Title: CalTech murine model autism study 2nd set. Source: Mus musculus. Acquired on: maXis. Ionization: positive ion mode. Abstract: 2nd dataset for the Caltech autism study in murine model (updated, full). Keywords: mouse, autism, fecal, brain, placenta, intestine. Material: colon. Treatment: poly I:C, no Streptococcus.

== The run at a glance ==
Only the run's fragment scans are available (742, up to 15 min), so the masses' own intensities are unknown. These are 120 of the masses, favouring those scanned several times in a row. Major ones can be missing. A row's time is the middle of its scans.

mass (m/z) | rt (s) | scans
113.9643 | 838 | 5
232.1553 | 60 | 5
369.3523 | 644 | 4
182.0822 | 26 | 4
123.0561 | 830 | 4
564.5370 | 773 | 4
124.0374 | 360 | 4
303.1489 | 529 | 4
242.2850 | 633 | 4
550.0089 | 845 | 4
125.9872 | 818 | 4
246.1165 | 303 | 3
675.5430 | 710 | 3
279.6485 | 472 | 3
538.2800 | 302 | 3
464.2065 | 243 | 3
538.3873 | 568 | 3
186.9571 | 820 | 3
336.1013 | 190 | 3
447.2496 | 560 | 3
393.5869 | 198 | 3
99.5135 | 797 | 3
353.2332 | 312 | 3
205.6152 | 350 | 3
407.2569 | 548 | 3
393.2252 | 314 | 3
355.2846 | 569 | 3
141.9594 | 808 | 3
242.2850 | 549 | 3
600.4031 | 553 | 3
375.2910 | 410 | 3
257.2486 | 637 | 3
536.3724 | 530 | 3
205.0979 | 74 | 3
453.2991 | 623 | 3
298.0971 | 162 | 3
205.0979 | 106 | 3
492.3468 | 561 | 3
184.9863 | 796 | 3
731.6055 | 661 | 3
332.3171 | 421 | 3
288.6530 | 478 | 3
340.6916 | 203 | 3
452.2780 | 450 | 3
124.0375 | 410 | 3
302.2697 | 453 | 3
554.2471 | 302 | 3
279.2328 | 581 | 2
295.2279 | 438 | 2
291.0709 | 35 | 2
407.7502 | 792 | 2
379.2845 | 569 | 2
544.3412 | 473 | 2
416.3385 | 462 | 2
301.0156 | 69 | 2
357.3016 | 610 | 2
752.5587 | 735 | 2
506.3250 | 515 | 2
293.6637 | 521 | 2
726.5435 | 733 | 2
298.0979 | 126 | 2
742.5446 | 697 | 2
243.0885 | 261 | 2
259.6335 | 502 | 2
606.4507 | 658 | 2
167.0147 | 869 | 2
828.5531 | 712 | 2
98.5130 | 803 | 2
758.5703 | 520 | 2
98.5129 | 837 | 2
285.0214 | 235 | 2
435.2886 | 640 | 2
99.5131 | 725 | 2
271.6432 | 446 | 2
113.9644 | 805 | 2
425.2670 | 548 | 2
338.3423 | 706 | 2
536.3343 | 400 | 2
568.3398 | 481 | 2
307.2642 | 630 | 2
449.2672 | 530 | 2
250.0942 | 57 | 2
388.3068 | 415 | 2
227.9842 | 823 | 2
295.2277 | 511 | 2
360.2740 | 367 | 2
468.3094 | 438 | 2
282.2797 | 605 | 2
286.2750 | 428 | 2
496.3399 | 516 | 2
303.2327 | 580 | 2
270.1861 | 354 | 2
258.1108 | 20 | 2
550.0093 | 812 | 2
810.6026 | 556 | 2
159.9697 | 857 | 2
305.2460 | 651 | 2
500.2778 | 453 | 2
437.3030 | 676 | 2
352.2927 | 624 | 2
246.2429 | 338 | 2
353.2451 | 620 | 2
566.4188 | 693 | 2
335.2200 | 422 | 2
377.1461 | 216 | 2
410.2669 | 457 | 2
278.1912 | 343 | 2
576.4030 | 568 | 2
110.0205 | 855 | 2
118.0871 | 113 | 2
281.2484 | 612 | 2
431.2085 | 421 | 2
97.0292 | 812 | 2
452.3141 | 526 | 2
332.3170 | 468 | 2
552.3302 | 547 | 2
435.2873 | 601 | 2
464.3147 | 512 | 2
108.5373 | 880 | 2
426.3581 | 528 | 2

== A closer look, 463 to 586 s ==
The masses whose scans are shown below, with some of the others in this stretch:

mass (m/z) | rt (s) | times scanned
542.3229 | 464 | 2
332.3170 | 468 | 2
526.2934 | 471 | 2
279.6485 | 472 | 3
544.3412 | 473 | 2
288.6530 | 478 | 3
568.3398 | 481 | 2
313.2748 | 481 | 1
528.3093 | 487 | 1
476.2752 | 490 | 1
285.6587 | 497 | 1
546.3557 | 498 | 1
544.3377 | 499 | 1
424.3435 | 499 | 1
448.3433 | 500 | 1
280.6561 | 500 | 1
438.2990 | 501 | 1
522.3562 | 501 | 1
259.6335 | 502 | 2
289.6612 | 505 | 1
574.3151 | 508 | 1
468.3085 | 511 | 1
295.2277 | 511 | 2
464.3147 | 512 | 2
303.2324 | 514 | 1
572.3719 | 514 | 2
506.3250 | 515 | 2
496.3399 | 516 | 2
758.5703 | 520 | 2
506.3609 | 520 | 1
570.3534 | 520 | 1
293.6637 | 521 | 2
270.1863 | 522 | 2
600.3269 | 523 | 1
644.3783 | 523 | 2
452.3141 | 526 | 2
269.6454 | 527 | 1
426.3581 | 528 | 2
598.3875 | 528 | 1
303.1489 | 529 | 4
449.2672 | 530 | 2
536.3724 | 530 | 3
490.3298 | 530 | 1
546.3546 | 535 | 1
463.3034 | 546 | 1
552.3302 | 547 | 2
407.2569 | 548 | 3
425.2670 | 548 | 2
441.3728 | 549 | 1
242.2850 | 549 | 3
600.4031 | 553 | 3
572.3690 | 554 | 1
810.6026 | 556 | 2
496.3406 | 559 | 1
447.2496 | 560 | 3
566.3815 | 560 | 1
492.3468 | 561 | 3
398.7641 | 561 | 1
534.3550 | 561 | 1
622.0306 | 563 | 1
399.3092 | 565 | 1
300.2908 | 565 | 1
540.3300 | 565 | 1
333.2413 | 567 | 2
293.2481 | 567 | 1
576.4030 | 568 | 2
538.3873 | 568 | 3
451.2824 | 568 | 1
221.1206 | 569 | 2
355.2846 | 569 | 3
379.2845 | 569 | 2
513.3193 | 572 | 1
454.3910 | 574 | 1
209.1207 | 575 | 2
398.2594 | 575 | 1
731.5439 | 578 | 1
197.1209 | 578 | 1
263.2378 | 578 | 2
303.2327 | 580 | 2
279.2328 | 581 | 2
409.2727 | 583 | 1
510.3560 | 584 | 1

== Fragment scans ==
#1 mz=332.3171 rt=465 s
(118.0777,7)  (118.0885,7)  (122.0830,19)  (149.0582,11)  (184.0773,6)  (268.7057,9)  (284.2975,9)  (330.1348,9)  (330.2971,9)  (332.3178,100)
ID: Tentative composition C19H42NO3+. A better scan would help confirm this.

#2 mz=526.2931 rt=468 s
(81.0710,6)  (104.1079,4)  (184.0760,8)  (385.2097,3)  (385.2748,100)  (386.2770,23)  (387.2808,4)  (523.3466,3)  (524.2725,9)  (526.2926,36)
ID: The ion is C27H45NO7P+. Estimated probability 0.99. Class: Glycerophospholipids.
Annotated peaks: m/z 81.0710 C6H9+; m/z 104.1079 C5H14NO+; m/z 184.0760 C12H10NO+; m/z 385.2748 C25H37O3+ (C2H8NO4P lost); m/z 526.2926 C27H45NO7P+ (precursor)

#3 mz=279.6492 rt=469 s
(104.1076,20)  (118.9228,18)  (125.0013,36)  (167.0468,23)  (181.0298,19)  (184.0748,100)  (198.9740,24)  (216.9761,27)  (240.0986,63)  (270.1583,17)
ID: Formula: undetermined. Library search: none.

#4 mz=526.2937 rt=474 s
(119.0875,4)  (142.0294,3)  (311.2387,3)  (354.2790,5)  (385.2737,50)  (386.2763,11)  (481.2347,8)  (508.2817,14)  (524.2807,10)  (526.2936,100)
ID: The ion is C27H45NO7P+.

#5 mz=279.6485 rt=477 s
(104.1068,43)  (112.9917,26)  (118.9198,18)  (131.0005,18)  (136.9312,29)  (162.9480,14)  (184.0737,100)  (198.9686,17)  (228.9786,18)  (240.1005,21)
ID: Formula: undetermined. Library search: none.

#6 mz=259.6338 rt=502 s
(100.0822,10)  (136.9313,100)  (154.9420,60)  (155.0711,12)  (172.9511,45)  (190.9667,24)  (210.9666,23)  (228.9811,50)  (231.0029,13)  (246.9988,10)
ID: Reads as inorganic or metal-containing ion. Estimated probability 0.80.

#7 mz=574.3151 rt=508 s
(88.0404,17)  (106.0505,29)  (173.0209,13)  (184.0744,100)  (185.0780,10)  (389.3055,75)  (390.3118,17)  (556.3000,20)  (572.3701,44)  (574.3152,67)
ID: Lipid LPS 22:4 (C28H48NO9P, [M+H]+); chains and positions are not fixed. Estimated probability 0.94.
Annotated peaks: m/z 88.0404 C3H6NO2+; m/z 106.0505 C3H8NO3+; m/z 173.0209 C3H10O6P+; m/z 184.0744 C5H15NO4P+; m/z 389.3055 C25H41O3+ (C3H8NO6P lost); m/z 574.3152 C28H49NO9P+ (precursor)

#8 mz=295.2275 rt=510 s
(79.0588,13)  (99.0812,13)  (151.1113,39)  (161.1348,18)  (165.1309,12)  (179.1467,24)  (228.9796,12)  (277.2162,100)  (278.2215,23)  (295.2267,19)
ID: The ion is C18H31O3+. Estimated probability 1.00.
Annotated peaks: m/z 99.0812 C6H11O+ (C12H20O2 lost); m/z 151.1113 C10H15O+ (C8H16O2 lost); m/z 277.2162 C18H29O2+ (H2O lost); m/z 295.2267 C18H31O3+ (precursor)

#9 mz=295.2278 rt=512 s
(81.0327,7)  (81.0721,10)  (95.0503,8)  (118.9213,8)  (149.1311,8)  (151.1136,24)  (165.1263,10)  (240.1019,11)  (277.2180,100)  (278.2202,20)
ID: The ion is C18H31O3+. Estimated probability 1.00.
Annotated peaks: m/z 81.0327 C5H5O+; m/z 95.0503 C6H7O+; m/z 277.2180 C18H29O2+ (H2O lost)

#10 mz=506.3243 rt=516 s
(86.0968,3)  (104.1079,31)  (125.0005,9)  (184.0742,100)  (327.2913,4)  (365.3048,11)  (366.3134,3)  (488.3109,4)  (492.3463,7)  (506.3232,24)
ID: The ion is C25H49NO7P+. Estimated probability 0.99.
Annotated peaks: m/z 104.1079 C5H14NO+; m/z 125.0005 C2H6O4P+; m/z 184.0742 C5H15NO4P+; m/z 327.2913 C20H39O3+ (C5H10NO4P lost); m/z 365.3048 C23H41O3+ (C2H8NO4P lost); m/z 506.3232 C25H49NO7P+ (precursor)

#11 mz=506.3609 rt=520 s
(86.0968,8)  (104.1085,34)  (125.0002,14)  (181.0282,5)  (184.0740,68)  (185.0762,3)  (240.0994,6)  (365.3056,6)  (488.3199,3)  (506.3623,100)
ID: Lipid LPC O-18:2 (C26H52NO6P, [M+H]+); chains and positions are not fixed. Estimated probability 0.93.
Annotated peaks: m/z 86.0968 C5H12N+; m/z 104.1085 C5H14NO+; m/z 125.0002 C2H6O4P+; m/z 184.0740 C5H15NO4P+; m/z 240.0994 C8H19NO5P+; m/z 365.3056 C23H41O3+; m/z 506.3623 C26H53NO6P+ (precursor)

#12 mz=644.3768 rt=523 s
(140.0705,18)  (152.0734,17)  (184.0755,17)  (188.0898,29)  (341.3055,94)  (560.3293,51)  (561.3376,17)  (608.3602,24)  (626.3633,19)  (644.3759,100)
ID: Ion C29H59NO12P+, likely [M+H]+ of C29H58NO12P; structure open. Estimated probability 0.90. Class: Glycerophospholipids.
Possible structures for C29H58NO12P [M+H]+ (probability): CCCCCCCCCCCCCCCCCC(=O)OCC(O)COP(=O)(O)OCCNCC1(O)OCC(O)C(O)C1O, p=16%; CCCCCCCCCCCCCCCCCC(=O)OC(CO)COP(=O)(O)OCCNCC1(O)OCC(O)C(O)C1O, p=16%; not listed, p=68%
Annotated peaks: m/z 140.0705 C7H10NO2+; m/z 184.0755 C12H10NO+; m/z 341.3055 C21H41O3+; m/z 561.3376 C25H54O11P+ (C4H5NO lost); m/z 608.3602 C29H55NO10P+ (2 H2O lost); m/z 644.3759 C29H59NO12P+ (precursor)

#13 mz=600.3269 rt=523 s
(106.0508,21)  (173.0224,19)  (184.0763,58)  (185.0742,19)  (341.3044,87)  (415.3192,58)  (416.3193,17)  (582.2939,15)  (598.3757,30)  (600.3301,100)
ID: Low-mass fragments fit 106.0508 C3H8NO3+. Formula: undetermined. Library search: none.

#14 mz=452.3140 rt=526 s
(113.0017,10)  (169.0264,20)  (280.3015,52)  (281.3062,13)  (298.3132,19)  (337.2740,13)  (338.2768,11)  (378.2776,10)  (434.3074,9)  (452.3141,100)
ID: Ion C22H47NO6P+, likely [M+H]+ of C22H46NO6P; structure open. Estimated probability 0.94.
Annotated peaks: m/z 169.0264 C4H10O5P+; m/z 280.3015 C19H38N+ (C3H9O6P lost); m/z 298.3132 C19H40NO+ (C3H7O5P lost); m/z 337.2740 C21H37O3+; m/z 378.2776 C19H41NO4P+ (C3H6O2 lost); m/z 434.3074 C22H45NO5P+ (H2O lost); m/z 452.3141 C22H47NO6P+ (precursor)

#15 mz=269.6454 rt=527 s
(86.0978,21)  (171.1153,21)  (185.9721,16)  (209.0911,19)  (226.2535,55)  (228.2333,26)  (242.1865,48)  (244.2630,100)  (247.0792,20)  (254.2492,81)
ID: Formula: undetermined. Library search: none.

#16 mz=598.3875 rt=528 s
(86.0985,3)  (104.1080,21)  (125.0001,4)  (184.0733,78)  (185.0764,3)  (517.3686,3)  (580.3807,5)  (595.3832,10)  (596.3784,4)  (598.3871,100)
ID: [M+H]+ of LPC 24:5, C32H56NO7P (rule-based lipid annotation). The chain is known only by its carbons and double bonds.
Annotated peaks: m/z 104.1080 C5H14NO+; m/z 125.0001 C2H6O4P+; m/z 184.0733 C5H15NO4P+; m/z 580.3807 C32H55NO6P+ (H2O lost); m/z 598.3871 C32H57NO7P+ (precursor)

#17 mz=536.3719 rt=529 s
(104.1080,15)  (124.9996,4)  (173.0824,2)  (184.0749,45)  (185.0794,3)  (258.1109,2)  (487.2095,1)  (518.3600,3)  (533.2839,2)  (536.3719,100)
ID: Level 3: LPC 19:1 | C27H54NO7P | [M+H]+.
Annotated peaks: m/z 104.1080 C5H14NO+; m/z 124.9996 C2H6O4P+; m/z 173.0824 C8H13O4+; m/z 184.0749 C5H15NO4P+; m/z 518.3600 C27H53NO6P+ (H2O lost); m/z 536.3719 C27H55NO7P+ (precursor)

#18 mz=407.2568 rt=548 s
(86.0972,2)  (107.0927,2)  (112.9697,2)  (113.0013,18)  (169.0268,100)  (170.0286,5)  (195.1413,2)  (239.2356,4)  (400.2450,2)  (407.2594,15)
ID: The ion is C20H40O6P+. Another ion of the same compound would help confirm this. Estimated probability 0.95.
Annotated peaks: m/z 113.0013 CH6O4P+; m/z 169.0268 C4H10O5P+; m/z 407.2594 C20H40O6P+ (precursor)

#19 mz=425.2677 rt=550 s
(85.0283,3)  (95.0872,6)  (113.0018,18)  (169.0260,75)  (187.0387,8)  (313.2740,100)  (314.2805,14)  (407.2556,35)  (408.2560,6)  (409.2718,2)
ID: Tentatively CCCCCCCCCCCCCCCC(=O)OCC(O)COP(=O)(O)OC or a related isomer (C20H41O7P, [M+H]+). Estimated probability 0.52. Class: Glycerophospholipids.
Possible structures for C20H41O7P [M+H]+ (probability): CCCCCCCCCCCCCCCC(=O)OCC(O)COP(=O)(O)OC, p=39%; CCCCCCCCCCCCCCCC(=O)OC(CO)COP(=O)(O)OC (in silico), p=4%; not listed, p=57%
Annotated peaks: m/z 169.0260 C4H10O5P+; m/z 313.2740 C19H37O3+ (CH5O4P lost); m/z 407.2556 C20H40O6P+ (H2O lost)

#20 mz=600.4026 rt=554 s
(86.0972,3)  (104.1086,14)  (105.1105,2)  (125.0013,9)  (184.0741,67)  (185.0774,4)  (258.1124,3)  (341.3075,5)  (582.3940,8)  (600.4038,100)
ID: Fragments are those of a lysophosphatidylcholine. Mass fits LPC 24:4, C32H58NO7P, as [M+H]+.
Annotated peaks: m/z 86.0972 C5H12N+; m/z 125.0013 C2H6O4P+; m/z 184.0741 C5H15NO4P+; m/z 341.3075 C21H41O3+; m/z 582.3940 C32H57NO6P+ (H2O lost); m/z 600.4038 C32H59NO7P+ (precursor)

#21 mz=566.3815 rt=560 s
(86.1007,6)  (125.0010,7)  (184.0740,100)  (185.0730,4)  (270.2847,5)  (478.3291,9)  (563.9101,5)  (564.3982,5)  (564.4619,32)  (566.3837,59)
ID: The ion is C28H57NO8P+. Estimated probability 0.93. Class: Glycerophospholipids.
Annotated peaks: m/z 125.0010 C2H6O4P+; m/z 184.0740 C5H15NO4P+; m/z 478.3291 C24H49NO6P+ (C4H8O2 lost); m/z 566.3837 C28H57NO8P+ (precursor)

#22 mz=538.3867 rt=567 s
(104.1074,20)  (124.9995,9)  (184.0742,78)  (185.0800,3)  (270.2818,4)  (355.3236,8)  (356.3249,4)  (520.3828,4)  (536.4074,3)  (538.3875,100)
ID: Lipid: LPC 19:0 (C27H56NO7P, [M+H]+). The spectrum gives chain length, not branching or attachment site.
Annotated peaks: m/z 104.1074 C5H14NO+; m/z 124.9995 C2H6O4P+; m/z 184.0742 C5H15NO4P+; m/z 270.2818 C17H36NO+; m/z 355.3236 C22H43O3+ (C5H14NO4P lost); m/z 538.3875 C27H57NO7P+ (precursor)

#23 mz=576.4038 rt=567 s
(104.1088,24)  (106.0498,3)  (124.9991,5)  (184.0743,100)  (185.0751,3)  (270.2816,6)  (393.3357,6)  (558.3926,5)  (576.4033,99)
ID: Fragments are those of a lysophosphatidylcholine. Mass fits LPC 22:2, C30H58NO7P, as [M+H]+.
Annotated peaks: m/z 124.9991 C2H6O4P+; m/z 184.0743 C5H15NO4P+; m/z 270.2816 C17H36NO+; m/z 393.3357 C25H45O3+ (C5H14NO4P lost); m/z 558.3926 C30H57NO6P+ (H2O lost); m/z 576.4033 C30H59NO7P+ (precursor)

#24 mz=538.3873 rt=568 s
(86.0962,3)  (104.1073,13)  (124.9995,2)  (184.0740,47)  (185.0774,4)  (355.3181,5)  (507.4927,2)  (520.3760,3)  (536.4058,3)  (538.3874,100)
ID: [M+H]+ of LPC 19:0, C27H56NO7P (rule-based lipid annotation).
Annotated peaks: m/z 86.0962 C5H12N+; m/z 104.1073 C5H14NO+; m/z 124.9995 C2H6O4P+; m/z 184.0740 C5H15NO4P+; m/z 520.3760 C27H55NO6P+ (H2O lost); m/z 538.3874 C27H57NO7P+ (precursor)

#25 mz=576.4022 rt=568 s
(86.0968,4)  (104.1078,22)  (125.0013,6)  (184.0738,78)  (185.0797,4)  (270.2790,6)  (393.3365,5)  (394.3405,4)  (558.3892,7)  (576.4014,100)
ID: lysophosphatidylcholine; LPC 22:2; C30H58NO7P; [M+H]+.
Annotated peaks: m/z 86.0968 C5H12N+; m/z 104.1078 C5H14NO+; m/z 125.0013 C2H6O4P+; m/z 184.0738 C5H15NO4P+; m/z 270.2790 C17H36NO+; m/z 393.3365 C25H45O3+ (C5H14NO4P lost); m/z 576.4014 C30H59NO7P+ (precursor)

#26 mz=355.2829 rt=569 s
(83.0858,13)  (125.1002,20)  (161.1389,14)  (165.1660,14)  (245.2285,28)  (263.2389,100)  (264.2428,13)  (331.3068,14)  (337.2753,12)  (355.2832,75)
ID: A weak lead: MG 18:2, C21H38O4, [M+H]+. Estimated probability 0.59.
Annotated peaks: m/z 83.0858 C6H11+; m/z 245.2285 C18H29+; m/z 263.2389 C18H31O+ (C3H8O3 lost); m/z 337.2753 C21H37O3+ (H2O lost); m/z 355.2832 C21H39O4+ (precursor)

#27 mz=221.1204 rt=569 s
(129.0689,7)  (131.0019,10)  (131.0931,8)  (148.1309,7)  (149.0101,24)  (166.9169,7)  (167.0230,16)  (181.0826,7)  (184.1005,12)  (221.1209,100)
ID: Formula: undetermined. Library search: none.

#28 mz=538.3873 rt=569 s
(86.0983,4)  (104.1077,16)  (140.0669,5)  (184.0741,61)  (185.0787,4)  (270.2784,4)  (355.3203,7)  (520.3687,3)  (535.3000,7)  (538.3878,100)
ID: LPC 19:0, C27H56NO7P, [M+H]+; lysophosphatidylcholine by its class-specific fragments. Branching and the place of the chain on the backbone are not determined.
Annotated peaks: m/z 104.1077 C5H14NO+; m/z 184.0741 C5H15NO4P+; m/z 270.2784 C17H36NO+; m/z 355.3203 C22H43O3+ (C5H14NO4P lost); m/z 538.3878 C27H57NO7P+ (precursor)

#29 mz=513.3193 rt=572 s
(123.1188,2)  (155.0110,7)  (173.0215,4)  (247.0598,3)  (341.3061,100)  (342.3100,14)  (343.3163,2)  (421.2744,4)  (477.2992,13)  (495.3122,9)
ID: Probably LPG 18:0, C24H49O9P, as [M+H]+. Estimated probability 0.75.
Annotated peaks: m/z 155.0110 C3H8O5P+; m/z 341.3061 C21H41O3+ (C3H9O6P lost); m/z 477.2992 C24H46O7P+ (2 H2O lost); m/z 495.3122 C24H48O8P+ (H2O lost)

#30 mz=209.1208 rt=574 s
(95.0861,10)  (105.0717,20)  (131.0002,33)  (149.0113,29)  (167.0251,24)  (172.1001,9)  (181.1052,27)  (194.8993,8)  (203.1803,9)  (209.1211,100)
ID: Formula: undetermined. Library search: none.

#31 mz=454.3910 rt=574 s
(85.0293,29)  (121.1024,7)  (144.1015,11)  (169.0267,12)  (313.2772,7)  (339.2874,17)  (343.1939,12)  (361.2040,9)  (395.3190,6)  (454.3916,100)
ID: [M+H]+ of CAR 20:1, C27H51NO4 (rule-based lipid annotation).
Annotated peaks: m/z 85.0293 C4H5O2+; m/z 121.1024 C9H13+; m/z 144.1015 C7H14NO2+; m/z 395.3190 C24H43O4+ (C3H9N lost); m/z 454.3916 C27H52NO4+ (precursor)

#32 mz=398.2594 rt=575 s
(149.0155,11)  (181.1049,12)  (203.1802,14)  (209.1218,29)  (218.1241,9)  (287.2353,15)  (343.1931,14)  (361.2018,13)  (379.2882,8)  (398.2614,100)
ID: Formula: undetermined. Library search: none.

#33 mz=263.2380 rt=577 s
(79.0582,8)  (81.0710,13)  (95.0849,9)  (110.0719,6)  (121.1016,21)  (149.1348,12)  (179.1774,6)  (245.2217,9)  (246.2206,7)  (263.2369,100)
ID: The ion is C18H31O+. May be an in-source fragment.

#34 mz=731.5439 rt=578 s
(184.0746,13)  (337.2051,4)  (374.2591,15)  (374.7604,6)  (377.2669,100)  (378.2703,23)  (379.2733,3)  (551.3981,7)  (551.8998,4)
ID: The ion is C42H76NaO8+. Estimated probability 0.99.
Annotated peaks: m/z 377.2669 C21H38NaO4+; m/z 551.3981 C32H55O7+ (C10H21NaO lost)

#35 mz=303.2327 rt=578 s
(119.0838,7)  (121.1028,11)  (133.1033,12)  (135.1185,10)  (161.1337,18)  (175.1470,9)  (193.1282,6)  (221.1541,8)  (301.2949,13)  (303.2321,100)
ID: The ion is C20H31O2+. A better scan would help confirm this.

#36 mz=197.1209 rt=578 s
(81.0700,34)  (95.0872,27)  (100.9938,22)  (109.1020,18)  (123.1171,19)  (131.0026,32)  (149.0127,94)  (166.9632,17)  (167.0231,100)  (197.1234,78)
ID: Formula: undetermined. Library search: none.

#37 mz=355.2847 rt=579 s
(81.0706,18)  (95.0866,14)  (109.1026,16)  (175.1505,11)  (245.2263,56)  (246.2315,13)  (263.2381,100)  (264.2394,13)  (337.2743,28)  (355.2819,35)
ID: Tentative: MG 18:2 (C21H38O4, [M+H]+). Compound class: monoacylglycerol.
Annotated peaks: m/z 81.0706 C6H9+; m/z 95.0866 C7H11+; m/z 109.1026 C8H13+; m/z 245.2263 C18H29+; m/z 263.2381 C18H31O+ (C3H8O3 lost); m/z 337.2743 C21H37O3+ (H2O lost); m/z 355.2819 C21H39O4+ (precursor)

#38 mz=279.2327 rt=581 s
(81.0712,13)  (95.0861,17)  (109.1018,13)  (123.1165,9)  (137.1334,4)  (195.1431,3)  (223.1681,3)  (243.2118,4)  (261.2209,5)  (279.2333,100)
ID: Probably FA 18:3, C18H30O2, as [M+H]+. Estimated probability 0.79.
Annotated peaks: m/z 81.0712 C6H9+ (C12H22O2 lost); m/z 95.0861 C7H11+ (C11H20O2 lost); m/z 109.1018 C8H13+ (C10H18O2 lost); m/z 123.1165 C9H15+ (C9H16O2 lost); m/z 137.1334 C10H17+ (C8H14O2 lost); m/z 243.2118 C18H27+ (2 H2O lost); m/z 261.2209 C18H29O+ (H2O lost); m/z 279.2333 C18H31O2+ (precursor)

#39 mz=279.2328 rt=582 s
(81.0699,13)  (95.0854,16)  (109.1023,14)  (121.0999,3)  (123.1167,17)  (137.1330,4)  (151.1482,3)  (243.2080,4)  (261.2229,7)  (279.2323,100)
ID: Probably FA 18:3, C18H30O2, as [M+H]+. Estimated probability 0.79.
Annotated peaks: m/z 81.0699 C6H9+ (C12H22O2 lost); m/z 95.0854 C7H11+ (C11H20O2 lost); m/z 109.1023 C8H13+ (C10H18O2 lost); m/z 123.1167 C9H15+ (C9H16O2 lost); m/z 137.1330 C10H17+ (C8H14O2 lost); m/z 151.1482 C11H19+ (C7H12O2 lost); m/z 261.2229 C18H29O+ (H2O lost); m/z 279.2323 C18H31O2+ (precursor)

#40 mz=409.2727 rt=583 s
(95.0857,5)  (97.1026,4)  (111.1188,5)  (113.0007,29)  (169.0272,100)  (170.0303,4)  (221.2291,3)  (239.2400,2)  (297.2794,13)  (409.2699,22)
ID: Tentative composition C20H42O6P+. Estimated probability 0.58.
Possible structures for C20H41O6P [M+H]+ (probability): CCCCCCCCCCCCCCCC1OCC(COP(=O)(O)OC)O1 (in silico), p=16%; not listed, p=84%
Annotated peaks: m/z 95.0857 C7H11+; m/z 97.1026 C7H13+; m/z 113.0007 CH6O4P+; m/z 169.0272 C4H10O5P+; m/z 297.2794 C19H37O2+ (CH5O4P lost); m/z 409.2699 C20H42O6P+ (precursor)

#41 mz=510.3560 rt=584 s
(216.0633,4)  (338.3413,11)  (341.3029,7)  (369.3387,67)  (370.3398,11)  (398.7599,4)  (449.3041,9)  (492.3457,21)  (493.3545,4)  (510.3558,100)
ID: lysophosphatidylethanolamine; LPE 20:0; C25H52NO7P; [M+H]+.
Annotated peaks: m/z 216.0633 C5H15NO6P+; m/z 338.3413 C22H44NO+ (C3H9O6P lost); m/z 369.3387 C23H45O3+ (C2H8NO4P lost); m/z 449.3041 C23H46O6P+ (C2H7NO lost); m/z 492.3457 C25H51NO6P+ (H2O lost); m/z 510.3558 C25H53NO7P+ (precursor)

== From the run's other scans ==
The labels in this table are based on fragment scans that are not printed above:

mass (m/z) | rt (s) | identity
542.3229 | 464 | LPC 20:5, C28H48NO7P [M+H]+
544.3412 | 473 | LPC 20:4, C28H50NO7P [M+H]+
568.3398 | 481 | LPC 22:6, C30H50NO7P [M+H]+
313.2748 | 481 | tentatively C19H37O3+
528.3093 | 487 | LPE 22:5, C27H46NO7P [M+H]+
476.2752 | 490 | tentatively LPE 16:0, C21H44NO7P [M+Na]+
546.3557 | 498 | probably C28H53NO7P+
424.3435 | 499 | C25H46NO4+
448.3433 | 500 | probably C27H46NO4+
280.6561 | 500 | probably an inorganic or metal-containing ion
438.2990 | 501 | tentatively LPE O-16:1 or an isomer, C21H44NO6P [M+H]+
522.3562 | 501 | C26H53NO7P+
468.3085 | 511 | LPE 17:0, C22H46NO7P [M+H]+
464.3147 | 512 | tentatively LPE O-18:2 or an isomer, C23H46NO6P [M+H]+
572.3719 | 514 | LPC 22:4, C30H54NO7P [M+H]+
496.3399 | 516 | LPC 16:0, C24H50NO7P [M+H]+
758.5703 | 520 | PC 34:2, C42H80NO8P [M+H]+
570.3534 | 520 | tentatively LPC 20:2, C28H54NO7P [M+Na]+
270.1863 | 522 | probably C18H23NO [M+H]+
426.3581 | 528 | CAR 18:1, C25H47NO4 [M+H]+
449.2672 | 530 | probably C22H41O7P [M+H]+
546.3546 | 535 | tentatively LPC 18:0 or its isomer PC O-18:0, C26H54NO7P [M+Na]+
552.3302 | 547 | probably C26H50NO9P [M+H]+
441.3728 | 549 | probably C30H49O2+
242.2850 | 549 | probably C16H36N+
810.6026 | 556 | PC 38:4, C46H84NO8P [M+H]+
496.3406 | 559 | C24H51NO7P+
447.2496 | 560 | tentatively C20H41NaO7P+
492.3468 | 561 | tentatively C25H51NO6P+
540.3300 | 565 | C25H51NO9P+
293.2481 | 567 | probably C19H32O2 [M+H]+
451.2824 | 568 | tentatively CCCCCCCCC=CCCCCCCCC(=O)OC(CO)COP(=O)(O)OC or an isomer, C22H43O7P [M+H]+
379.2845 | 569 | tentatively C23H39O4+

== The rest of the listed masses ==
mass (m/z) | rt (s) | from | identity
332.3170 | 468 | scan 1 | tentatively C19H42NO3+
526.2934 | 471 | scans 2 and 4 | C27H45NO7P+
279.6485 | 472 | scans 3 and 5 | unknown
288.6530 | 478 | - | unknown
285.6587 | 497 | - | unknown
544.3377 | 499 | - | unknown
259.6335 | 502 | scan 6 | probably an inorganic or metal-containing ion
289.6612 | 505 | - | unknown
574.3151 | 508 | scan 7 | LPS 22:4, C28H48NO9P [M+H]+
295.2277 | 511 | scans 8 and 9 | C18H31O3+
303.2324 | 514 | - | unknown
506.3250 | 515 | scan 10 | C25H49NO7P+
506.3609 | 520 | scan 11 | LPC O-18:2, C26H52NO6P [M+H]+
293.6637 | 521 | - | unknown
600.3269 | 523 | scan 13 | unknown
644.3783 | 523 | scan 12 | probably C29H58NO12P [M+H]+
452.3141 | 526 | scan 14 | probably C22H46NO6P [M+H]+
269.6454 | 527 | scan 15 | unknown
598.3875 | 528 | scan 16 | LPC 24:5, C32H56NO7P [M+H]+
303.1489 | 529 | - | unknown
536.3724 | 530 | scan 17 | LPC 19:1, C27H54NO7P [M+H]+
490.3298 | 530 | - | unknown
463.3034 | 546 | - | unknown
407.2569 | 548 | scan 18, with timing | probably [M+H-H2O]+ of the molecule that gives 425.2670 (tentatively CCCCCCCCCCCCCCCC(=O)OCC(O)COP(=O)(O)OC or an isomer)
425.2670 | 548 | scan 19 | tentatively CCCCCCCCCCCCCCCC(=O)OCC(O)COP(=O)(O)OC or an isomer, C20H41O7P [M+H]+
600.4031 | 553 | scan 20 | LPC 24:4, C32H58NO7P [M+H]+
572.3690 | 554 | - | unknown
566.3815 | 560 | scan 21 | C28H57NO8P+
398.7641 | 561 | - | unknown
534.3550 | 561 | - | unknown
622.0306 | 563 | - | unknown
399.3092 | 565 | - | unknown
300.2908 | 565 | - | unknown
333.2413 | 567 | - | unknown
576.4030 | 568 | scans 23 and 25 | LPC 22:2, C30H58NO7P [M+H]+
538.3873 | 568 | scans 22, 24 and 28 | LPC 19:0, C27H56NO7P [M+H]+
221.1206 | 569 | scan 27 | unknown
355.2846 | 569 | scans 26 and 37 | tentatively MG 18:2, C21H38O4 [M+H]+
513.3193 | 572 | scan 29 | likely LPG 18:0, C24H49O9P [M+H]+
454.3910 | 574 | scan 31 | CAR 20:1, C27H51NO4 [M+H]+
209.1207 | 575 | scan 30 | unknown
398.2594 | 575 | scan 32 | unknown
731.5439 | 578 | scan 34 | C42H76NaO8+
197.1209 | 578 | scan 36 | unknown
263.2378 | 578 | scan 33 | probably C18H31O+
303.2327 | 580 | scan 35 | probably C20H31O2+
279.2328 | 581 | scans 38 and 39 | likely FA 18:3, C18H30O2 [M+H]+
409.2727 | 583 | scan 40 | tentatively C20H42O6P+
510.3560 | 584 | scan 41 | LPE 20:0, C25H52NO7P [M+H]+

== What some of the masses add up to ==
- At 548 s, 2 masses probably come from one molecule, tentatively CCCCCCCCCCCCCCCC(=O)OCC(O)COP(=O)(O)OC or an isomer (C20H41O7P): 425.2670 [M+H]+ and 407.2569 [M+H-H2O]+.